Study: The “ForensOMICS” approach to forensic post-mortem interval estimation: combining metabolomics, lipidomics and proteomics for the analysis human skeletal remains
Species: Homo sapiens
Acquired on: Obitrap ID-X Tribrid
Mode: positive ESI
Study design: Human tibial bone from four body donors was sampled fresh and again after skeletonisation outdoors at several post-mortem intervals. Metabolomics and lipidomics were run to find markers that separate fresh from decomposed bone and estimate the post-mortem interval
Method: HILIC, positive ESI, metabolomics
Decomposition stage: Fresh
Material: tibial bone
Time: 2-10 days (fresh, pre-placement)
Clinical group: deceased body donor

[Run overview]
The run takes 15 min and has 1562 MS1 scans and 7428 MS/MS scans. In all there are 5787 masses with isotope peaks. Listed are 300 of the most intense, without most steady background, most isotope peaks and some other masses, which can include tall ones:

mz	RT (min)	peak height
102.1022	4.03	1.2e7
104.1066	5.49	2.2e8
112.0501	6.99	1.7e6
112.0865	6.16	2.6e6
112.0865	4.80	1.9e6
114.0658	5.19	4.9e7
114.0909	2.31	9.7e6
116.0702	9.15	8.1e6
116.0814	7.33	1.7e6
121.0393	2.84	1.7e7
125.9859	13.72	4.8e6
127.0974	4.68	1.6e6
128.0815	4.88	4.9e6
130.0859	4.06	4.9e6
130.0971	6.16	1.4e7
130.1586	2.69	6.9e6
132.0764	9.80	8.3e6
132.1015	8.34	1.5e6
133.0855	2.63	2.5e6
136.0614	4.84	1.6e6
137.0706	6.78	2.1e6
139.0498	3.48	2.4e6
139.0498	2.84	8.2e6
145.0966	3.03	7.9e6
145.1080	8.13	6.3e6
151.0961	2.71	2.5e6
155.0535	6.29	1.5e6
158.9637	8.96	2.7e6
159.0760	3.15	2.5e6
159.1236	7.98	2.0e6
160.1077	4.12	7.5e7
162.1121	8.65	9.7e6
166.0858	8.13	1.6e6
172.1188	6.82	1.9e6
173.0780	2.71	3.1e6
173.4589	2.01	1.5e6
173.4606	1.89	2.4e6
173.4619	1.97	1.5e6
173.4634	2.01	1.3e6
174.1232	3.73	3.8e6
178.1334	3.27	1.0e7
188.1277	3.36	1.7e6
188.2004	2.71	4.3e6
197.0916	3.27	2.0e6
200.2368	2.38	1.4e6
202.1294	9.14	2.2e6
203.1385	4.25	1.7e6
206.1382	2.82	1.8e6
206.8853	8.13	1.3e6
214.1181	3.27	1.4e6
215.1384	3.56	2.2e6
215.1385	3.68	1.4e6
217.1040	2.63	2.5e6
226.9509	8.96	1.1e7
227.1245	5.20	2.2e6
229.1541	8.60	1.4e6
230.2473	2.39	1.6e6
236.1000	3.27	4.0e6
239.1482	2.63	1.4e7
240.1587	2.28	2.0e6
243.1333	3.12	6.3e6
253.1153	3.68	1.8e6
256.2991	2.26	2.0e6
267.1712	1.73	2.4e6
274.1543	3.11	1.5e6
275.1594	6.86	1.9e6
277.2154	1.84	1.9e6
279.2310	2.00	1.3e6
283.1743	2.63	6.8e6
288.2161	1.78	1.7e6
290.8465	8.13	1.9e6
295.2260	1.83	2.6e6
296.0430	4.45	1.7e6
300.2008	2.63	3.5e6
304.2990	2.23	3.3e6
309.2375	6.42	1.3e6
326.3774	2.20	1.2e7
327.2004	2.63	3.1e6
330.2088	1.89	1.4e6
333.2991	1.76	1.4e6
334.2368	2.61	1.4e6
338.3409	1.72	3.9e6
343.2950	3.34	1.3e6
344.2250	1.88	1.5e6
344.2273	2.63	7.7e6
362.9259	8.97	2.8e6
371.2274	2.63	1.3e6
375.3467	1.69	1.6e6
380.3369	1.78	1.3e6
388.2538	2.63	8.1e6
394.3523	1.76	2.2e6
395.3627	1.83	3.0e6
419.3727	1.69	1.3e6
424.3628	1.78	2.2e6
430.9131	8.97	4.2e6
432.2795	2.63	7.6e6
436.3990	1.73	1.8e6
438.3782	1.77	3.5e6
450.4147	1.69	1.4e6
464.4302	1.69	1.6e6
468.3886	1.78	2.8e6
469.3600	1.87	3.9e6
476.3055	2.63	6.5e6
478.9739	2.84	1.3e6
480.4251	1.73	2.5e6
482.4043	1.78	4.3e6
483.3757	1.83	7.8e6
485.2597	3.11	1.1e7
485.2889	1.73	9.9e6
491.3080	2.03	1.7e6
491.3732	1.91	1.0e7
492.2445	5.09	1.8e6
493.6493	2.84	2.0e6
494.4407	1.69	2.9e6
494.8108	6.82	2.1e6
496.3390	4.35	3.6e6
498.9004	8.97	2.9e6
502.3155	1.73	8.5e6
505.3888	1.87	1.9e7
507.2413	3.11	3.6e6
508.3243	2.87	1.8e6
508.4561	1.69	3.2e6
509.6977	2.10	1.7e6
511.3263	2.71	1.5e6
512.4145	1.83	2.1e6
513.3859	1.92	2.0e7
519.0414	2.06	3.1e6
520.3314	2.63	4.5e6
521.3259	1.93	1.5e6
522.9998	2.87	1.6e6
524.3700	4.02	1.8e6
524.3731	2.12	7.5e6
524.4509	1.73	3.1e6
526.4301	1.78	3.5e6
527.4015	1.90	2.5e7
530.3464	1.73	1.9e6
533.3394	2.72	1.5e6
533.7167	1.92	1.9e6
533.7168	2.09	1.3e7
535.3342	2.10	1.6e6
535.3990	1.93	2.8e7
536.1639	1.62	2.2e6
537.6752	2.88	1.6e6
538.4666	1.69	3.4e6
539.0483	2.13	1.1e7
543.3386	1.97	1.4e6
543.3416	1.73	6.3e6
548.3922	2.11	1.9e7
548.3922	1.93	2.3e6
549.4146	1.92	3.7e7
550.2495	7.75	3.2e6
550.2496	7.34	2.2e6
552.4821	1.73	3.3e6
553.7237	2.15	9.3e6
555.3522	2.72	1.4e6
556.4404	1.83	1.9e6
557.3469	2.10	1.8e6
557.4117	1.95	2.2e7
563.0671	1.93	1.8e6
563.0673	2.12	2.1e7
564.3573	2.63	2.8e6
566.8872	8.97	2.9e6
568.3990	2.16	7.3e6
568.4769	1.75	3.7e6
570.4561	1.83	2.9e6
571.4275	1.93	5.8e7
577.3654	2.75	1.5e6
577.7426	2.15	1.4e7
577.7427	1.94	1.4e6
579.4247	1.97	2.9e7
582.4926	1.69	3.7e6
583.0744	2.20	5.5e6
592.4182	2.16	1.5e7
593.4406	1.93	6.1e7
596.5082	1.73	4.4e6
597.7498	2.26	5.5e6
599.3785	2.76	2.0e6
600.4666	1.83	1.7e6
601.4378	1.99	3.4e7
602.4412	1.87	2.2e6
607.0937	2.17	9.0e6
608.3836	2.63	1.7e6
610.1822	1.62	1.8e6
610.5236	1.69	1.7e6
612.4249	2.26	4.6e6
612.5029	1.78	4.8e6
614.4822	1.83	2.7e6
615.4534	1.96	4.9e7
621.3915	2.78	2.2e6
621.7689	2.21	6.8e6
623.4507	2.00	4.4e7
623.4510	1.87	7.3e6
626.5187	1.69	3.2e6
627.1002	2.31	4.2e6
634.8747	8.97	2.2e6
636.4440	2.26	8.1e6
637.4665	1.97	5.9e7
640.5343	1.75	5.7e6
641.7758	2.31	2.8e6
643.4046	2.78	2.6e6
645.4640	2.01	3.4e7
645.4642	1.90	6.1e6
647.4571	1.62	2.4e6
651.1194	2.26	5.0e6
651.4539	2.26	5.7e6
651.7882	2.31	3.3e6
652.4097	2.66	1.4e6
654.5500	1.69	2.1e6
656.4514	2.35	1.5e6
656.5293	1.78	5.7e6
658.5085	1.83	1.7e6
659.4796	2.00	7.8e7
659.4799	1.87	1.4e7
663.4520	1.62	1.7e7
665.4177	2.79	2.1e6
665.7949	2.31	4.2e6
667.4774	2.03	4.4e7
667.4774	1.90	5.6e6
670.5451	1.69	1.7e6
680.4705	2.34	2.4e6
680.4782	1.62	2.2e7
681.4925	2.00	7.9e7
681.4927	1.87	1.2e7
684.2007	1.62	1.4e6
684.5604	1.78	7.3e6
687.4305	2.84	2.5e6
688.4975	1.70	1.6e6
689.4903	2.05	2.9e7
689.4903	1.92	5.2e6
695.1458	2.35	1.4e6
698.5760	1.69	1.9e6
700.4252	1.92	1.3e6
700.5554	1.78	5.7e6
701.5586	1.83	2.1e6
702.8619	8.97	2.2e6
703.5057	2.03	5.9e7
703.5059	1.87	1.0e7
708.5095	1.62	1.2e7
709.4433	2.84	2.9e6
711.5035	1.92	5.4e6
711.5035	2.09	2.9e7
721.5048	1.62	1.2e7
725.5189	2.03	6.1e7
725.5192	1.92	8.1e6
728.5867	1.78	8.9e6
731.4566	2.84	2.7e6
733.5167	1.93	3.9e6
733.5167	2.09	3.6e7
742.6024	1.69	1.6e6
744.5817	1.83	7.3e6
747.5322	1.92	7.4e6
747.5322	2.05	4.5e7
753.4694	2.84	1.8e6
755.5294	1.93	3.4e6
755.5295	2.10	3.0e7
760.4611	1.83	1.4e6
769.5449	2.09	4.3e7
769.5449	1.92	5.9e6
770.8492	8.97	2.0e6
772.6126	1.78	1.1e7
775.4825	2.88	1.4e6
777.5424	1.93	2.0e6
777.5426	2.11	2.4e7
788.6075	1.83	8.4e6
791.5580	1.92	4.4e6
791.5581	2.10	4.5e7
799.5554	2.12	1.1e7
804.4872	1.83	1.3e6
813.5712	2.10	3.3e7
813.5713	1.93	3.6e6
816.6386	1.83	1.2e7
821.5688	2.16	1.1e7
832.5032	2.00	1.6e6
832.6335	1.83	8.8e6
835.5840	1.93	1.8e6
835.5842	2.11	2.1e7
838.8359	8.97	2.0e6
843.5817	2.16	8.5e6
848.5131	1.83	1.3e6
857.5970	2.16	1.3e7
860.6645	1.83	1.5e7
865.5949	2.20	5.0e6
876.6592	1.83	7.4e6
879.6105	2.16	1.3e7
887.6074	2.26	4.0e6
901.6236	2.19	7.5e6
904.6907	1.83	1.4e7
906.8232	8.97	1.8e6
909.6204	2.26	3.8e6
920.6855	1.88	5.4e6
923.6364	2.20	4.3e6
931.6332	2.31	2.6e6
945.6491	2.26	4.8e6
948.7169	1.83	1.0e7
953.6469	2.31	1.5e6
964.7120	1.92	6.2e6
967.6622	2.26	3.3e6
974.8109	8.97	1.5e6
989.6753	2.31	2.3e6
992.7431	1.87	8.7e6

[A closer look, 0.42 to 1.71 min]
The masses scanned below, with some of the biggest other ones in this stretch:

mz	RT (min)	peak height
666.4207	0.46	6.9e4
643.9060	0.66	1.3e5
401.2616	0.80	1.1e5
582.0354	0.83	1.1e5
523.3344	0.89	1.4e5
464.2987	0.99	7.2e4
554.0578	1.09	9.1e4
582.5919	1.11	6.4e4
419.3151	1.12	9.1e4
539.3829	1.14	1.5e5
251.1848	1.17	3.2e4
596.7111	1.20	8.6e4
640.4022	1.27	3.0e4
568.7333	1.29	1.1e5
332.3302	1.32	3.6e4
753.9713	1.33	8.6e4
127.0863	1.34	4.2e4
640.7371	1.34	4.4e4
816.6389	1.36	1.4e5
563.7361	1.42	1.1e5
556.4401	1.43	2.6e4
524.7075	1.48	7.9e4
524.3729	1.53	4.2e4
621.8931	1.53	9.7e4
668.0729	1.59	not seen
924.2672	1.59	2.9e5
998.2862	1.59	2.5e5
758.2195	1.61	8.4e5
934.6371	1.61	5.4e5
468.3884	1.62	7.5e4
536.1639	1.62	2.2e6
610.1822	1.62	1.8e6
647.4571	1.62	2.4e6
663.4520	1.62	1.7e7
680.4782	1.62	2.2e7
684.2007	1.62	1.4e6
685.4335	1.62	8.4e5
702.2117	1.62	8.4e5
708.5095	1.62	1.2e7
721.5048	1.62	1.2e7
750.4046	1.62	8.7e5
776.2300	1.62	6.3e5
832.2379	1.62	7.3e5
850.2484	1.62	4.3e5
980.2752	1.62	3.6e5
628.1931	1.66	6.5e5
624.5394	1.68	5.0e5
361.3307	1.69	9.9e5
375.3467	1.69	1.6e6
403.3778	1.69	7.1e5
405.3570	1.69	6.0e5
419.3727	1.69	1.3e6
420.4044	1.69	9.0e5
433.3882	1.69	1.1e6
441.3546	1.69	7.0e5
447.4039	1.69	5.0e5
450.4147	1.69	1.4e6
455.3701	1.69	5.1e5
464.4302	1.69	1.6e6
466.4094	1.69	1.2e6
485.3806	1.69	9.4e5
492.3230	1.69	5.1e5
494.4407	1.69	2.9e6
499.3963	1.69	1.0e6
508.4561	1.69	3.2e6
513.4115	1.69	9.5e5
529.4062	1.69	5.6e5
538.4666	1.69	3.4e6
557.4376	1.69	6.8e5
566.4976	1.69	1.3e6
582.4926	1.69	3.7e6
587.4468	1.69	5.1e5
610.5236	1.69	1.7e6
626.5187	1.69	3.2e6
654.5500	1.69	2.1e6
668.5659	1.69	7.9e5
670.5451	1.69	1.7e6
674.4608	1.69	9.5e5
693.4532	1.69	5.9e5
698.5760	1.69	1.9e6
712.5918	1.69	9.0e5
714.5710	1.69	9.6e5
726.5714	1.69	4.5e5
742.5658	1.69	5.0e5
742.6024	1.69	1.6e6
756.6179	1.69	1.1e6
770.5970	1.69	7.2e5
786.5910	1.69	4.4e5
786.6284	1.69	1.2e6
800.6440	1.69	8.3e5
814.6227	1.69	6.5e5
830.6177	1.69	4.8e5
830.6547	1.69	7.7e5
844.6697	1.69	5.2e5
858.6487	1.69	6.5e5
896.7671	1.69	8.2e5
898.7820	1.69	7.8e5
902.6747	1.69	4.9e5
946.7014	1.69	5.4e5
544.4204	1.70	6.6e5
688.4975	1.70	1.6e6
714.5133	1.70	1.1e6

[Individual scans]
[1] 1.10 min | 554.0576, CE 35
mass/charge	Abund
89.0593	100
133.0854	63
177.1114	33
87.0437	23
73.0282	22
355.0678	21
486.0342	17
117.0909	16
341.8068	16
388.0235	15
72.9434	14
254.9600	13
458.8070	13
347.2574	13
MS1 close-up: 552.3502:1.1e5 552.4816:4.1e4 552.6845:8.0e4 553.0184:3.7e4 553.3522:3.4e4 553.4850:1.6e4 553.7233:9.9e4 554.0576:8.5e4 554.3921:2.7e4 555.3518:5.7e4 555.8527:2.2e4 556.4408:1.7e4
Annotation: No confident match or formula. The spectrum may be mixed.

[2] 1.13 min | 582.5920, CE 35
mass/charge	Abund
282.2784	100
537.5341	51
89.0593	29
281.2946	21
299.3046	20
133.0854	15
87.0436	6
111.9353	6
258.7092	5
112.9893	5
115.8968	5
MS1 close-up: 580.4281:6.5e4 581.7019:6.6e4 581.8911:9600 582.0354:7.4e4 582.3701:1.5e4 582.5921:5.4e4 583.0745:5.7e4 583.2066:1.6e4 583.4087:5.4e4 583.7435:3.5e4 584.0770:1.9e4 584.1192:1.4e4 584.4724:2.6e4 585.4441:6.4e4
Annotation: Best ion formula, uncertain: C36H76N3O2+. Confidence 0.58. The spectrum may be mixed.
Peak formulas, by exact mass: m/z 537.5341 C34H69N2O2+ loss of C2H7N | m/z 299.3046 C18H39N2O+ | m/z 282.2784 C18H36NO+ | m/z 281.2946 C18H37N2+ | m/z 87.0436 C4H7O2+
Chance of each structure for C36H72N2O2 [M+NH4]+: N-[2-(hexadecanoylamino)ethyl]octadecanamide, CCCCCCCCCCCCCCCCCC(=O)NCCNC(=O)CCCCCCCCCCCCCCC 0.16 | none of these 0.84

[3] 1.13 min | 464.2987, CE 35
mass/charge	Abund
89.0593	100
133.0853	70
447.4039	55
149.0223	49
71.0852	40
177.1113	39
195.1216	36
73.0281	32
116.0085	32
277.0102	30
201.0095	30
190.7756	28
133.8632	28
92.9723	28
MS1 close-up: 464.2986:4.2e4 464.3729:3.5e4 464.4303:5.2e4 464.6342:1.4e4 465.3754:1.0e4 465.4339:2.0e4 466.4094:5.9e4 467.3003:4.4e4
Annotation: Best ion formula, uncertain: C26H42NO6+. A better scan would help confirm this. Confidence 0.73. The spectrum may be mixed.
Peak formulas, by exact mass: m/z 195.1216 C8H19O5+ | m/z 149.0223 C8H5O3+ | m/z 73.0281 C3H5O2+ | m/z 71.0852 C5H11+

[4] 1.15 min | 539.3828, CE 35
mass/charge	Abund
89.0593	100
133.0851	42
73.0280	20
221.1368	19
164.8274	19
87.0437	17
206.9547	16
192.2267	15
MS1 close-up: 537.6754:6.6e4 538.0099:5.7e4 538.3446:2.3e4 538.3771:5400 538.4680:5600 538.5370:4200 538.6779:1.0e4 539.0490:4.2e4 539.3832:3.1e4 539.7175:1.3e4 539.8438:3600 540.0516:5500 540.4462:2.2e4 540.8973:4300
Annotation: No annotation. The spectrum may be mixed.

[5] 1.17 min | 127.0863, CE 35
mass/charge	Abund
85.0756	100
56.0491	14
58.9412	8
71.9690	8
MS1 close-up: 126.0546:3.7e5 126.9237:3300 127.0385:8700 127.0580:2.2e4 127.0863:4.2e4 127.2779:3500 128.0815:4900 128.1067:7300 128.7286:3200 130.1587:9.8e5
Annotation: C6H11N2O+; most likely C6H10N2O as [M+H]+. No structure assigned. Confidence 0.74.
Peak formulas, by exact mass: m/z 85.0756 C4H9N2+ loss of C2H2O | m/z 56.0491 C3H6N+ loss of C3H5NO

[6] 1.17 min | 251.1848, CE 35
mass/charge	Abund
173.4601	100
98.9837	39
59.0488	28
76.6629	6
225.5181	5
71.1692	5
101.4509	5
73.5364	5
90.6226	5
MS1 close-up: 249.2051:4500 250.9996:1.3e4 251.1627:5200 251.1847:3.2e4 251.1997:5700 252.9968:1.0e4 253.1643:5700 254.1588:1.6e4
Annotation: The ion is C12H27O5+. A better scan would help confirm this. Some main peaks are unassigned, so the spectrum may be mixed.

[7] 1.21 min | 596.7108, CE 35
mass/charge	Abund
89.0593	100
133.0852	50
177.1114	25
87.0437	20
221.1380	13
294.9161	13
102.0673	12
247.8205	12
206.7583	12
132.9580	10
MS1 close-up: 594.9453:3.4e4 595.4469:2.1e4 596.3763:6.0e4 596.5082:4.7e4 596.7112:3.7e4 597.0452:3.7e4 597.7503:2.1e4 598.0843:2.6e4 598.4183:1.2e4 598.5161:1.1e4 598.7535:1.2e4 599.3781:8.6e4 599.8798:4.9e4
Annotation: Unassigned. The spectrum may be mixed.

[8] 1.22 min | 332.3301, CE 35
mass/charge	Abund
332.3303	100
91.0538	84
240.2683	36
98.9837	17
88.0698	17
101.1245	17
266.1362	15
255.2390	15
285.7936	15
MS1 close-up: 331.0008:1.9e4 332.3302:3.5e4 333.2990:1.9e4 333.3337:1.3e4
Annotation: [M]+ of C23H42N; a weak lead is Benzyl-dimethyl-tetradecylammonium, CCCCCCCCCCCCCC[N+](C)(C)Cc1ccccc1 or something close to it. Confidence 0.60. Class: Benzene and substituted derivatives. A better scan would help confirm this.
Peak formulas, by exact mass: m/z 332.3303 C23H42N+ (precursor) | m/z 240.2683 C16H34N+ loss of C7H8 | m/z 91.0538 C7H7+
Chance of each structure: Benzyl-dimethyl-tetradecylammonium, CCCCCCCCCCCCCC[N+](C)(C)Cc1ccccc1 as [M]+ 0.29 | N-benzylhexadecan-1-amine, CCCCCCCCCCCCCCCCNCc1ccccc1 as [M+H]+ 0.03 | none of these 0.68

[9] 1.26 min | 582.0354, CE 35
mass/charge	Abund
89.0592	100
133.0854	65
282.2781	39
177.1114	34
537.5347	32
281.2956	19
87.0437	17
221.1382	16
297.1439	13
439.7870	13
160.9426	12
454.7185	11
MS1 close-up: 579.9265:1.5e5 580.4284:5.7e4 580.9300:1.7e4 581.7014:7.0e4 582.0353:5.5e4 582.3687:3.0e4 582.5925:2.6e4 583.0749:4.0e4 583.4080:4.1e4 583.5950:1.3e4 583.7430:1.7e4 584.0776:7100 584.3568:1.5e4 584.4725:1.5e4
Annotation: Not annotated. The spectrum may be mixed.

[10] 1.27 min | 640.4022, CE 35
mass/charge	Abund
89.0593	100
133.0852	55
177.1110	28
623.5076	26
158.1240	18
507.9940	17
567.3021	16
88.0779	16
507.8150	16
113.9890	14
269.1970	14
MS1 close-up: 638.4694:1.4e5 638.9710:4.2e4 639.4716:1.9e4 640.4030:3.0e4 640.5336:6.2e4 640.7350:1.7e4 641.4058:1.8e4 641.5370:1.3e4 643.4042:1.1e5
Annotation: Candidate ion formulas, none certain: C34H58NO10+ 0.13. The spectrum may be mixed.

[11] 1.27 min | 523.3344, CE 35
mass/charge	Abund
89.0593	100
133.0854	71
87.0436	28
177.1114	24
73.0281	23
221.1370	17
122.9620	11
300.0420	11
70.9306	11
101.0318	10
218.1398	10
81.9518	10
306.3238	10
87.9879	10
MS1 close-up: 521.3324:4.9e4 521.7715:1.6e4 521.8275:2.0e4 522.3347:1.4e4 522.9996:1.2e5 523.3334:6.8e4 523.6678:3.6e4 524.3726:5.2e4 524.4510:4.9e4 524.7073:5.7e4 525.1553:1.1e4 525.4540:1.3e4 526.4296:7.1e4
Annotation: Candidate ion formulas, none certain: C26H48N2NaO7+ 0.17. The spectrum may be mixed.

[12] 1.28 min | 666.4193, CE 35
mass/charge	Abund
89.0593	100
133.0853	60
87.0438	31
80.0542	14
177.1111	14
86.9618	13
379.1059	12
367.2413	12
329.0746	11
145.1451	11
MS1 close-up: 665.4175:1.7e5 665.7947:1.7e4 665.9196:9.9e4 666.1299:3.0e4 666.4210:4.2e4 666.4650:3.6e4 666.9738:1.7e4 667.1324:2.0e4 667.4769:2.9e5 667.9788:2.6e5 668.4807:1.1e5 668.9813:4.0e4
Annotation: Unassigned. The spectrum may be mixed.

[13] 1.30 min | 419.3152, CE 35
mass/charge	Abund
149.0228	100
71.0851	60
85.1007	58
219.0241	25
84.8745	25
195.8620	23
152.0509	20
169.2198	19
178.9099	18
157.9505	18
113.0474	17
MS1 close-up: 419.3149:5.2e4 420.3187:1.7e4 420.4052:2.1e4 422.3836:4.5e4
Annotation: The ion is C26H43O4+. A better scan would help confirm this. Confidence 0.98.
Peak formulas, by exact mass: m/z 149.0228 C8H5O3+ | m/z 85.1007 C6H13+ | m/z 71.0851 C5H11+
Chance of each structure for C26H42O4 [M+H]+: Diisononyl phthalate, CC(C)CCCCCCOC(=O)c1ccccc1C(=O)OCCCCCCC(C)C 0.23 | Maxacalcitol, C=C1C(=CC=C2CCCC3(C)C2CCC3C(C)OCCC(C)(C)O)CC(O)CC1O 0.09 | Octyl decyl phthalate, CCCCCCCCCCOC(=O)c1ccccc1C(=O)OCCCCCCCC 0.03 | Dinonyl phthalate, CCCCCCCCCOC(=O)c1ccccc1C(=O)OCCCCCCCCC 0.03 | none of these 0.62

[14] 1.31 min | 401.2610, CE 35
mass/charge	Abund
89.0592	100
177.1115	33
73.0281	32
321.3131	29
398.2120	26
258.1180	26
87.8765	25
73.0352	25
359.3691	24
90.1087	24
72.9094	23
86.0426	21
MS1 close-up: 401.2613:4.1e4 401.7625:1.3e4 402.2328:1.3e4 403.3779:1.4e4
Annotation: No annotation.

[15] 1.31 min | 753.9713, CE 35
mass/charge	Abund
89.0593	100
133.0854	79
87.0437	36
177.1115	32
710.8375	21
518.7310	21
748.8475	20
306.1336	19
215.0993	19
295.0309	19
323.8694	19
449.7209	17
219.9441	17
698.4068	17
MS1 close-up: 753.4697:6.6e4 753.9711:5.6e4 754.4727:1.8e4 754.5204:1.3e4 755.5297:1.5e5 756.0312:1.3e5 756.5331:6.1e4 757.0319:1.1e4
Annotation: Not annotated. The spectrum may be mixed.

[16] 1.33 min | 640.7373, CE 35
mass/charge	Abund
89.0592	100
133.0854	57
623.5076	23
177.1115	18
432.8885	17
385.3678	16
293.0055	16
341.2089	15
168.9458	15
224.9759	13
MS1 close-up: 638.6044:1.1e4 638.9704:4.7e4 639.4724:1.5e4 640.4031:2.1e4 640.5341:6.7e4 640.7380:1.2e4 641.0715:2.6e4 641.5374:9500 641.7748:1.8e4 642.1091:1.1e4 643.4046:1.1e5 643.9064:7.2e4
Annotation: Unassigned. The spectrum may be mixed.

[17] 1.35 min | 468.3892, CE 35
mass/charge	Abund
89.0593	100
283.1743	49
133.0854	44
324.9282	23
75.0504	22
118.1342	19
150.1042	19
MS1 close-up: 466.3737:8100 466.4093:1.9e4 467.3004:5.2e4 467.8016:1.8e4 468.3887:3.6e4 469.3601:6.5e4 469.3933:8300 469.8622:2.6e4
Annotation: C24H54NO7+; most likely C24H50O7 as [M+NH4]+. No structure assigned. Confidence 0.74.
Peak formulas, by exact mass: m/z 283.1743 C12H27O7+ loss of C12H27N | m/z 150.1042 C10H14O+•
Chance of each structure for C24H50O7 [M+NH4]+: Hexaethylene glycol monododecyl ether, CCCCCCCCCCCCOCCOCCOCCOCCOCCOCCO 0.14 | CCCCCCCCCCC(C)OCCOCCOCCOCCOCCOCCO (in silico) 0.10 | CC(C)CC(C)CC(CC(C)C)OCCOCCOCCOCCOCCOCCO 0.05 | none of these 0.71

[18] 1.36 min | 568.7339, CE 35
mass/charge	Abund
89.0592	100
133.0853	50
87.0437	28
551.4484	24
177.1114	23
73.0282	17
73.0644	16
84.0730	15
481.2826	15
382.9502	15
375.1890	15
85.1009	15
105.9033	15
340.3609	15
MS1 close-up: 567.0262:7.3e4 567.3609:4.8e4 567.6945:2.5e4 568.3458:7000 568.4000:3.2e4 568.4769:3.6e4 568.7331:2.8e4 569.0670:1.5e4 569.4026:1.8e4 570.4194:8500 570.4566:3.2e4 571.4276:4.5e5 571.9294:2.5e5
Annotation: No annotation. The spectrum may be mixed.

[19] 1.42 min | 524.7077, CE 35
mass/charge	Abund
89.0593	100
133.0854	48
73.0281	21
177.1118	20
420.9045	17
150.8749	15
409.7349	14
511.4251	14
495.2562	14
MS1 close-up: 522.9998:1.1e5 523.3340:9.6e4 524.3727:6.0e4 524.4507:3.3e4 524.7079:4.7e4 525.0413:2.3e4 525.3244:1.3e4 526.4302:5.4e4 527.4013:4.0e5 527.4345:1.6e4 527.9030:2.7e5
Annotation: Not annotated. The spectrum may be mixed.

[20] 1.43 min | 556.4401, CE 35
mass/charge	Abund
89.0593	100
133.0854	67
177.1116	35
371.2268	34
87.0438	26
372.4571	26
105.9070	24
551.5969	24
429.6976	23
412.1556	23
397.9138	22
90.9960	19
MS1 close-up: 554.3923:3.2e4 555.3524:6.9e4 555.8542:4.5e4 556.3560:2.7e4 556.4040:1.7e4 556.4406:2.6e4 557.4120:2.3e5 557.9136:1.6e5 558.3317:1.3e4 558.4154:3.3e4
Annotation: [M+NH4]+ of C28H58O9; a weak lead is Octaethylene glycol monododecyl ether, CCCCCCCCCCCCOCCOCCOCCOCCOCCOCCOCCOCCO or something close to it. Confidence 0.52. Class: Organooxygen compounds. The spectrum may be mixed.
Peak formulas, by exact mass: m/z 371.2268 C16H35O9+ loss of C12H27N | m/z 177.1116 C8H17O4+ | m/z 133.0854 C6H13O3+ | m/z 89.0593 C4H9O2+ | m/z 87.0438 C4H7O2+
Chance of each structure for C28H58O9 [M+NH4]+: Octaethylene glycol monododecyl ether, CCCCCCCCCCCCOCCOCCOCCOCCOCCOCCOCCOCCO 0.41 | none of these 0.59

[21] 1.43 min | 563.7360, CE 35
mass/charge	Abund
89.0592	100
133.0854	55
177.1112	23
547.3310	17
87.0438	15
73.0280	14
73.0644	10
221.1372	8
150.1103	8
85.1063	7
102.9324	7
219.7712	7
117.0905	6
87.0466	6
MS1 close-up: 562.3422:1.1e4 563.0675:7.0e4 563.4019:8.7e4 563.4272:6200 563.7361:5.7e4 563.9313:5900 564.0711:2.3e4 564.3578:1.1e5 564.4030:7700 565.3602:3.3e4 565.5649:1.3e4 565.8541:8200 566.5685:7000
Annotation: No annotation. The spectrum may be mixed.

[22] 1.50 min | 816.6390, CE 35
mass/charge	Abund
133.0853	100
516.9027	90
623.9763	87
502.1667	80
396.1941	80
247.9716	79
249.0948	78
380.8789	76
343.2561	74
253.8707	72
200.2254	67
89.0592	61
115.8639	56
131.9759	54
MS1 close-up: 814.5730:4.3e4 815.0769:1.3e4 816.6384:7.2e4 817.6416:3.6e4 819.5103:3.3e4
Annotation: Best ion formula, uncertain: C42H90NO13+. A better scan would help confirm this. Some main peaks are unassigned, so the spectrum may be mixed.

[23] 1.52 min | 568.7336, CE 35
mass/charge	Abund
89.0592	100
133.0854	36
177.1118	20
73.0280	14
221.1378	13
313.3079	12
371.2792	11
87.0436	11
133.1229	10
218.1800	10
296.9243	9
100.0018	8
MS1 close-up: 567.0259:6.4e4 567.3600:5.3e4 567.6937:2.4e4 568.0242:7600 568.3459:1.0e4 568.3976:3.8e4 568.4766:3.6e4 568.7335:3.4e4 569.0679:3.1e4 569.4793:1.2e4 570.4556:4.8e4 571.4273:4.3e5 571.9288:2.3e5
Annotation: Unknown. The spectrum may be mixed.

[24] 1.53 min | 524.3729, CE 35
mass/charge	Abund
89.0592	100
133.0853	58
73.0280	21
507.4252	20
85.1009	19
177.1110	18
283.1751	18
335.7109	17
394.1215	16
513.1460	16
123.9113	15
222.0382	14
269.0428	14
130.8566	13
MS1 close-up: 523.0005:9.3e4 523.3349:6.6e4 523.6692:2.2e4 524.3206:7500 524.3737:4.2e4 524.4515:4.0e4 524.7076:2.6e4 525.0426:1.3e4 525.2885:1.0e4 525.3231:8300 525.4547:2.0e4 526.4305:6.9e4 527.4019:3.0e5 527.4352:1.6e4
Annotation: Not annotated. The spectrum may be mixed.

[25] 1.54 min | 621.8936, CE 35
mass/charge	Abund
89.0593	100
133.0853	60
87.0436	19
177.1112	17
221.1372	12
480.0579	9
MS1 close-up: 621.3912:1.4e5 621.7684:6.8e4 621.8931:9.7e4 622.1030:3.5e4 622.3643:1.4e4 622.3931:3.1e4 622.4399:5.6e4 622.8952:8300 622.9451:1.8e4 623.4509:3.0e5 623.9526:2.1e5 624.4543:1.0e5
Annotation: No confident match or formula. The spectrum may be mixed.

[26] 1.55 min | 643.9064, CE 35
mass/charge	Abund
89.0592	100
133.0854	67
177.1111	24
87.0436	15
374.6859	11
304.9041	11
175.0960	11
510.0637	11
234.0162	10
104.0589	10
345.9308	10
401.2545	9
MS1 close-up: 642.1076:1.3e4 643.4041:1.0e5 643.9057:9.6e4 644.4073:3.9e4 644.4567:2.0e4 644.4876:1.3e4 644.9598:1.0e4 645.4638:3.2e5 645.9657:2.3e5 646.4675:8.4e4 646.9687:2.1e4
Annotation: Not annotated. The spectrum may be mixed.

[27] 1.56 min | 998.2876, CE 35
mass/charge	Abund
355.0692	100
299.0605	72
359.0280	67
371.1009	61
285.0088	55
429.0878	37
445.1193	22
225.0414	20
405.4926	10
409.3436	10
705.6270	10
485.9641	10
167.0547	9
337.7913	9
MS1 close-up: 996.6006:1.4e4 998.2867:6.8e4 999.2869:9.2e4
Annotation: Likely siloxane background ion. Confidence 0.95.

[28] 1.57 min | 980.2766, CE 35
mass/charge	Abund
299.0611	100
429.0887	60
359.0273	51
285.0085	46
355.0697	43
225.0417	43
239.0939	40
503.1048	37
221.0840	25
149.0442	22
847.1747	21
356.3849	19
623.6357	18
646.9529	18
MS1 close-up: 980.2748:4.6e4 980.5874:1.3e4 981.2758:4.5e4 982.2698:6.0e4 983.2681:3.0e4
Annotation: Likely siloxane background ion. Confidence 0.95.

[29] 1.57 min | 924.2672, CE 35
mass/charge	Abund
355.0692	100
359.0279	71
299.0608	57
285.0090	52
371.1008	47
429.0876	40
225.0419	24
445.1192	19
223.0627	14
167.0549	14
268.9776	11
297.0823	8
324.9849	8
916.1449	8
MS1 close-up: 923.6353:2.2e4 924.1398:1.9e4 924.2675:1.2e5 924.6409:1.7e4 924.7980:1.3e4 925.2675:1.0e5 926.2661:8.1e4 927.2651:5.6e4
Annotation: Likely siloxane background ion. Confidence 0.95.

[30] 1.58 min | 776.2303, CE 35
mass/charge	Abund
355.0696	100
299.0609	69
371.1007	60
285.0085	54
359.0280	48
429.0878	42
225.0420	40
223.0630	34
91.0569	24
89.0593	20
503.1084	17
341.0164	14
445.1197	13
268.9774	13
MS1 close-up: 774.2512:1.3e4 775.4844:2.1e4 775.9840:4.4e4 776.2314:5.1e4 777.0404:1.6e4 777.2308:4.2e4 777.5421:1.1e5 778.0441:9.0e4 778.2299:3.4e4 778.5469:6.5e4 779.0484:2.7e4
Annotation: No annotation.

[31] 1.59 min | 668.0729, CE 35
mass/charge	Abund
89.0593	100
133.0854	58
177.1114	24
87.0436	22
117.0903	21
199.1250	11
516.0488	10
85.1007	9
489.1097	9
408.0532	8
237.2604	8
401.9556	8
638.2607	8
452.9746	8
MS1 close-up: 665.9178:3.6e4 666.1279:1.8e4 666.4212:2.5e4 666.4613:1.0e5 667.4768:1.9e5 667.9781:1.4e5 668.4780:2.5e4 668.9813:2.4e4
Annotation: No annotation.

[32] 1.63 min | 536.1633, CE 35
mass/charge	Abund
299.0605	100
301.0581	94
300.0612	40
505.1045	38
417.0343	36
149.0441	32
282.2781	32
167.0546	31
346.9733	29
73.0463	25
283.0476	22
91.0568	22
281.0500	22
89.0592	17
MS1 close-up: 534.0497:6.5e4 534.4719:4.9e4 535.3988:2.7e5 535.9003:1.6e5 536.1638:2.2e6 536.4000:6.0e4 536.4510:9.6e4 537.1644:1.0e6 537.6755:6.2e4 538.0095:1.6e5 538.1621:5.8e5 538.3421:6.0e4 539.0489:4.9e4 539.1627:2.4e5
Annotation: Unknown.

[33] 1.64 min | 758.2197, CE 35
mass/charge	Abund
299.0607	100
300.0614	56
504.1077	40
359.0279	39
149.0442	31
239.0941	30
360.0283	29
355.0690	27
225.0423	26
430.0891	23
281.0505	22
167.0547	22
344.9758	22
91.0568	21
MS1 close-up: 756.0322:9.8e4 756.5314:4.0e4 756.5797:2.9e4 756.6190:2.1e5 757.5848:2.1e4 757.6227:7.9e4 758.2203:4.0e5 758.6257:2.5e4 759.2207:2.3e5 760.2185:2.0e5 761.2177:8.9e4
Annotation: No confident match or formula.

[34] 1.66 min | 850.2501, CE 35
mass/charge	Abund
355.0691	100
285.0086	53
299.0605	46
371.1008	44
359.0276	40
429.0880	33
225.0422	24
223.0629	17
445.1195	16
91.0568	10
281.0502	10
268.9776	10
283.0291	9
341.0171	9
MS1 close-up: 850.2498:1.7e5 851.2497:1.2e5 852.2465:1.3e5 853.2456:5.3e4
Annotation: Likely siloxane background ion. Confidence 0.95.

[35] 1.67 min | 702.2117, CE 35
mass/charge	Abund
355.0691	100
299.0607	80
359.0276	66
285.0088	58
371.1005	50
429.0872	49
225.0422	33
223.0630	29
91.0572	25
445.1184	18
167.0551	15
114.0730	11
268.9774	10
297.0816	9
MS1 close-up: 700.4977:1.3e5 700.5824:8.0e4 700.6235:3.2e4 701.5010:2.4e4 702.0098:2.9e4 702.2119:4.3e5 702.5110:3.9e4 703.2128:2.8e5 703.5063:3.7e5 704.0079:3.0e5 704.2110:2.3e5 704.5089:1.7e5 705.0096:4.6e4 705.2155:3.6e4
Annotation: Likely siloxane background ion. Confidence 0.95.

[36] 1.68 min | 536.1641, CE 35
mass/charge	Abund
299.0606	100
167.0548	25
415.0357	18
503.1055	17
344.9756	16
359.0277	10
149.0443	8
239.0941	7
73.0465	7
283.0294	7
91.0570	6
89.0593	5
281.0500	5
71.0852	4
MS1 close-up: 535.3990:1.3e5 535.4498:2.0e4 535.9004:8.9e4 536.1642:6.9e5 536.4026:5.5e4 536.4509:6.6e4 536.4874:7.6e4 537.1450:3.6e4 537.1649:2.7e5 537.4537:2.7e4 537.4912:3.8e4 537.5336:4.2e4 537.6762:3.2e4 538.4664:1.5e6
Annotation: Likely siloxane background ion. Confidence 0.95.

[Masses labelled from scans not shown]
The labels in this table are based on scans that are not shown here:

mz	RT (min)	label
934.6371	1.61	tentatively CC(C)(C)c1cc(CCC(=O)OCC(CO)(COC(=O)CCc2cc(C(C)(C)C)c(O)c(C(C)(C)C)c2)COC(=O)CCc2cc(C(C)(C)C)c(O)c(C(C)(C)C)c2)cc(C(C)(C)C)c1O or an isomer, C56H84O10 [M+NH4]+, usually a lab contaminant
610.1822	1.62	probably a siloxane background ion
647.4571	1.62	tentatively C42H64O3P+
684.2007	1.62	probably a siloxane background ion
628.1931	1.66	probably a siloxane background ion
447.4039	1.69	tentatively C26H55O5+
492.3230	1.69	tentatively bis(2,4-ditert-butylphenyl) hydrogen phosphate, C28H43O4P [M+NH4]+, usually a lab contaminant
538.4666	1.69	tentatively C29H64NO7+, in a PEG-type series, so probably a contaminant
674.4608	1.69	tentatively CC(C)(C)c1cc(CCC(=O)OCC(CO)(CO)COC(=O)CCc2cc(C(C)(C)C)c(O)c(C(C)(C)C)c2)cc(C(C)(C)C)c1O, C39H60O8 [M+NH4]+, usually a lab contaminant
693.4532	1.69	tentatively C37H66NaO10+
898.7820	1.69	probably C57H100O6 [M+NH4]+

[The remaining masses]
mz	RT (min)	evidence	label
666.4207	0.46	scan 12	unknown
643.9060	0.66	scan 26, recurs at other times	unknown (perhaps background, or a peak's tail)
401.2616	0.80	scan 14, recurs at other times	unknown (perhaps background, or a peak's tail)
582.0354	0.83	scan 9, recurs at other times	unknown (perhaps background, or a peak's tail)
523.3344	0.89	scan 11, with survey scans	probably an isotope peak of 522.9999
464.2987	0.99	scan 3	tentatively C26H42NO6+ (the spectrum may be mixed)
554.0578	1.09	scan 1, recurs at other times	unknown (perhaps background, or a peak's tail)
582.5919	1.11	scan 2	tentatively C36H76N3O2+ (the spectrum may be mixed)
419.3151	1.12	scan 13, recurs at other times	probably C26H43O4+ (perhaps background, or a peak's tail)
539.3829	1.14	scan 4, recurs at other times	unknown (perhaps background, or a peak's tail)
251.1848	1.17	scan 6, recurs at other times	probably C12H27O5+ (the spectrum may be mixed) (perhaps background, or a peak's tail)
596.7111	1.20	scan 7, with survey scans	probably an isotope peak of 596.3763
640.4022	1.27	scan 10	unknown
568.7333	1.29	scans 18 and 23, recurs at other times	unknown (perhaps background, or a peak's tail)
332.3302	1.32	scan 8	tentatively Benzyl-dimethyl-tetradecylammonium or an isomer, C23H42N [M]+, usually a lab contaminant
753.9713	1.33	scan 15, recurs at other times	unknown (perhaps background, or a peak's tail)
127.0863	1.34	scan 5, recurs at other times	probably C6H10N2O [M+H]+ (perhaps background, or a peak's tail)
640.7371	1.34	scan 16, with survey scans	probably an isotope peak of 640.4025
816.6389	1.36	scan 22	tentatively C42H90NO13+ (the spectrum may be mixed)
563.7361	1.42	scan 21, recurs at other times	unknown (perhaps background, or a peak's tail)
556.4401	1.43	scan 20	tentatively Octaethylene glycol monododecyl ether or an isomer, C28H58O9 [M+NH4]+ (the spectrum may be mixed), usually a lab contaminant
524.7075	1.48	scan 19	unknown
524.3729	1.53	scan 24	unknown
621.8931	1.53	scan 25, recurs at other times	unknown (perhaps background, or a peak's tail)
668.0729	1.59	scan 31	unknown
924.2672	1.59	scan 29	probably a siloxane background ion
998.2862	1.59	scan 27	probably a siloxane background ion
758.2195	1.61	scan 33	unknown
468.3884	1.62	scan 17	probably C24H50O7 [M+NH4]+
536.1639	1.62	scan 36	probably a siloxane background ion
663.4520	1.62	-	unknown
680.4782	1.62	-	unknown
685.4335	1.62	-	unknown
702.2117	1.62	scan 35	probably a siloxane background ion
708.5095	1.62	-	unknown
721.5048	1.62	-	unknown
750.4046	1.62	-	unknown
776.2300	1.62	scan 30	unknown
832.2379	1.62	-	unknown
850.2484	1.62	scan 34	probably a siloxane background ion
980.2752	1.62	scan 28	probably a siloxane background ion
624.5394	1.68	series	likely a PEG-type polymer or detergent, in a series 44.026 Da apart in neutral mass
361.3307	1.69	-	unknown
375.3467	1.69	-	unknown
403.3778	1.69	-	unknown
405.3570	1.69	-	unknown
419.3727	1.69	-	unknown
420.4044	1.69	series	likely a PEG-type polymer or detergent, in a series 44.026 Da apart in neutral mass
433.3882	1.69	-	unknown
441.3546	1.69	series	likely a PEG-type polymer or detergent, in a series 44.026 Da apart in neutral mass
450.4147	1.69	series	likely a PEG-type polymer or detergent, in a series 44.026 Da apart in neutral mass
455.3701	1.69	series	likely a PEG-type polymer or detergent, in a series 44.026 Da apart in neutral mass
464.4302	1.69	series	likely a PEG-type polymer or detergent, in a series 44.026 Da apart in neutral mass
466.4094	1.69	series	likely a PEG-type polymer or detergent, in a series 44.026 Da apart in neutral mass
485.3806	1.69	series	likely a PEG-type polymer or detergent, in a series 44.026 Da apart in neutral mass
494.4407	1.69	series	likely a PEG-type polymer or detergent, in a series 44.026 Da apart in neutral mass
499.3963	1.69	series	likely a PEG-type polymer or detergent, in a series 44.026 Da apart in neutral mass
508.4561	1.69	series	likely a PEG-type polymer or detergent, in a series 44.026 Da apart in neutral mass
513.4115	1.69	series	likely a PEG-type polymer or detergent, in a series 44.026 Da apart in neutral mass
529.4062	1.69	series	likely a PEG-type polymer or detergent, in a series 44.026 Da apart in neutral mass
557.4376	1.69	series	likely a PEG-type polymer or detergent, in a series 44.026 Da apart in neutral mass
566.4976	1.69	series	likely a PEG-type polymer or detergent, in a series 44.026 Da apart in neutral mass
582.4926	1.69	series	likely a PEG-type polymer or detergent, in a series 44.026 Da apart in neutral mass
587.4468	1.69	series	likely a PEG-type polymer or detergent, in a series 44.026 Da apart in neutral mass
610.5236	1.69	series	likely a PEG-type polymer or detergent, in a series 44.026 Da apart in neutral mass
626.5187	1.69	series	likely a PEG-type polymer or detergent, in a series 44.026 Da apart in neutral mass
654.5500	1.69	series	likely a PEG-type polymer or detergent, in a series 44.026 Da apart in neutral mass
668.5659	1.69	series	likely a PEG-type polymer or detergent, in a series 44.026 Da apart in neutral mass
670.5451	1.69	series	likely a PEG-type polymer or detergent, in a series 44.026 Da apart in neutral mass
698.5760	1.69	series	likely a PEG-type polymer or detergent, in a series 44.026 Da apart in neutral mass
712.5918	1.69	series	likely a PEG-type polymer or detergent, in a series 44.026 Da apart in neutral mass
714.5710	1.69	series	likely a PEG-type polymer or detergent, in a series 44.026 Da apart in neutral mass
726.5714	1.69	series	likely a PEG-type polymer or detergent, in a series 44.026 Da apart in neutral mass
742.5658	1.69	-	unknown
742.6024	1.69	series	likely a PEG-type polymer or detergent, in a series 44.026 Da apart in neutral mass
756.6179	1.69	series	likely a PEG-type polymer or detergent, in a series 44.026 Da apart in neutral mass
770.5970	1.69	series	likely a PEG-type polymer or detergent, in a series 44.026 Da apart in neutral mass
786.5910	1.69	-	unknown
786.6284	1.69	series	likely a PEG-type polymer or detergent, in a series 44.026 Da apart in neutral mass
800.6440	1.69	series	likely a PEG-type polymer or detergent, in a series 44.026 Da apart in neutral mass
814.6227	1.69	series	likely a PEG-type polymer or detergent, in a series 44.026 Da apart in neutral mass
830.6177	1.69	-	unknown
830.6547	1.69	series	likely a PEG-type polymer or detergent, in a series 44.026 Da apart in neutral mass
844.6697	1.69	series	likely a PEG-type polymer or detergent, in a series 44.026 Da apart in neutral mass
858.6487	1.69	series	likely a PEG-type polymer or detergent, in a series 44.026 Da apart in neutral mass
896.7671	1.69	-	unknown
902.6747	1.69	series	likely a PEG-type polymer or detergent, in a series 44.026 Da apart in neutral mass
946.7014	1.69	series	likely a PEG-type polymer or detergent, in a series 44.026 Da apart in neutral mass
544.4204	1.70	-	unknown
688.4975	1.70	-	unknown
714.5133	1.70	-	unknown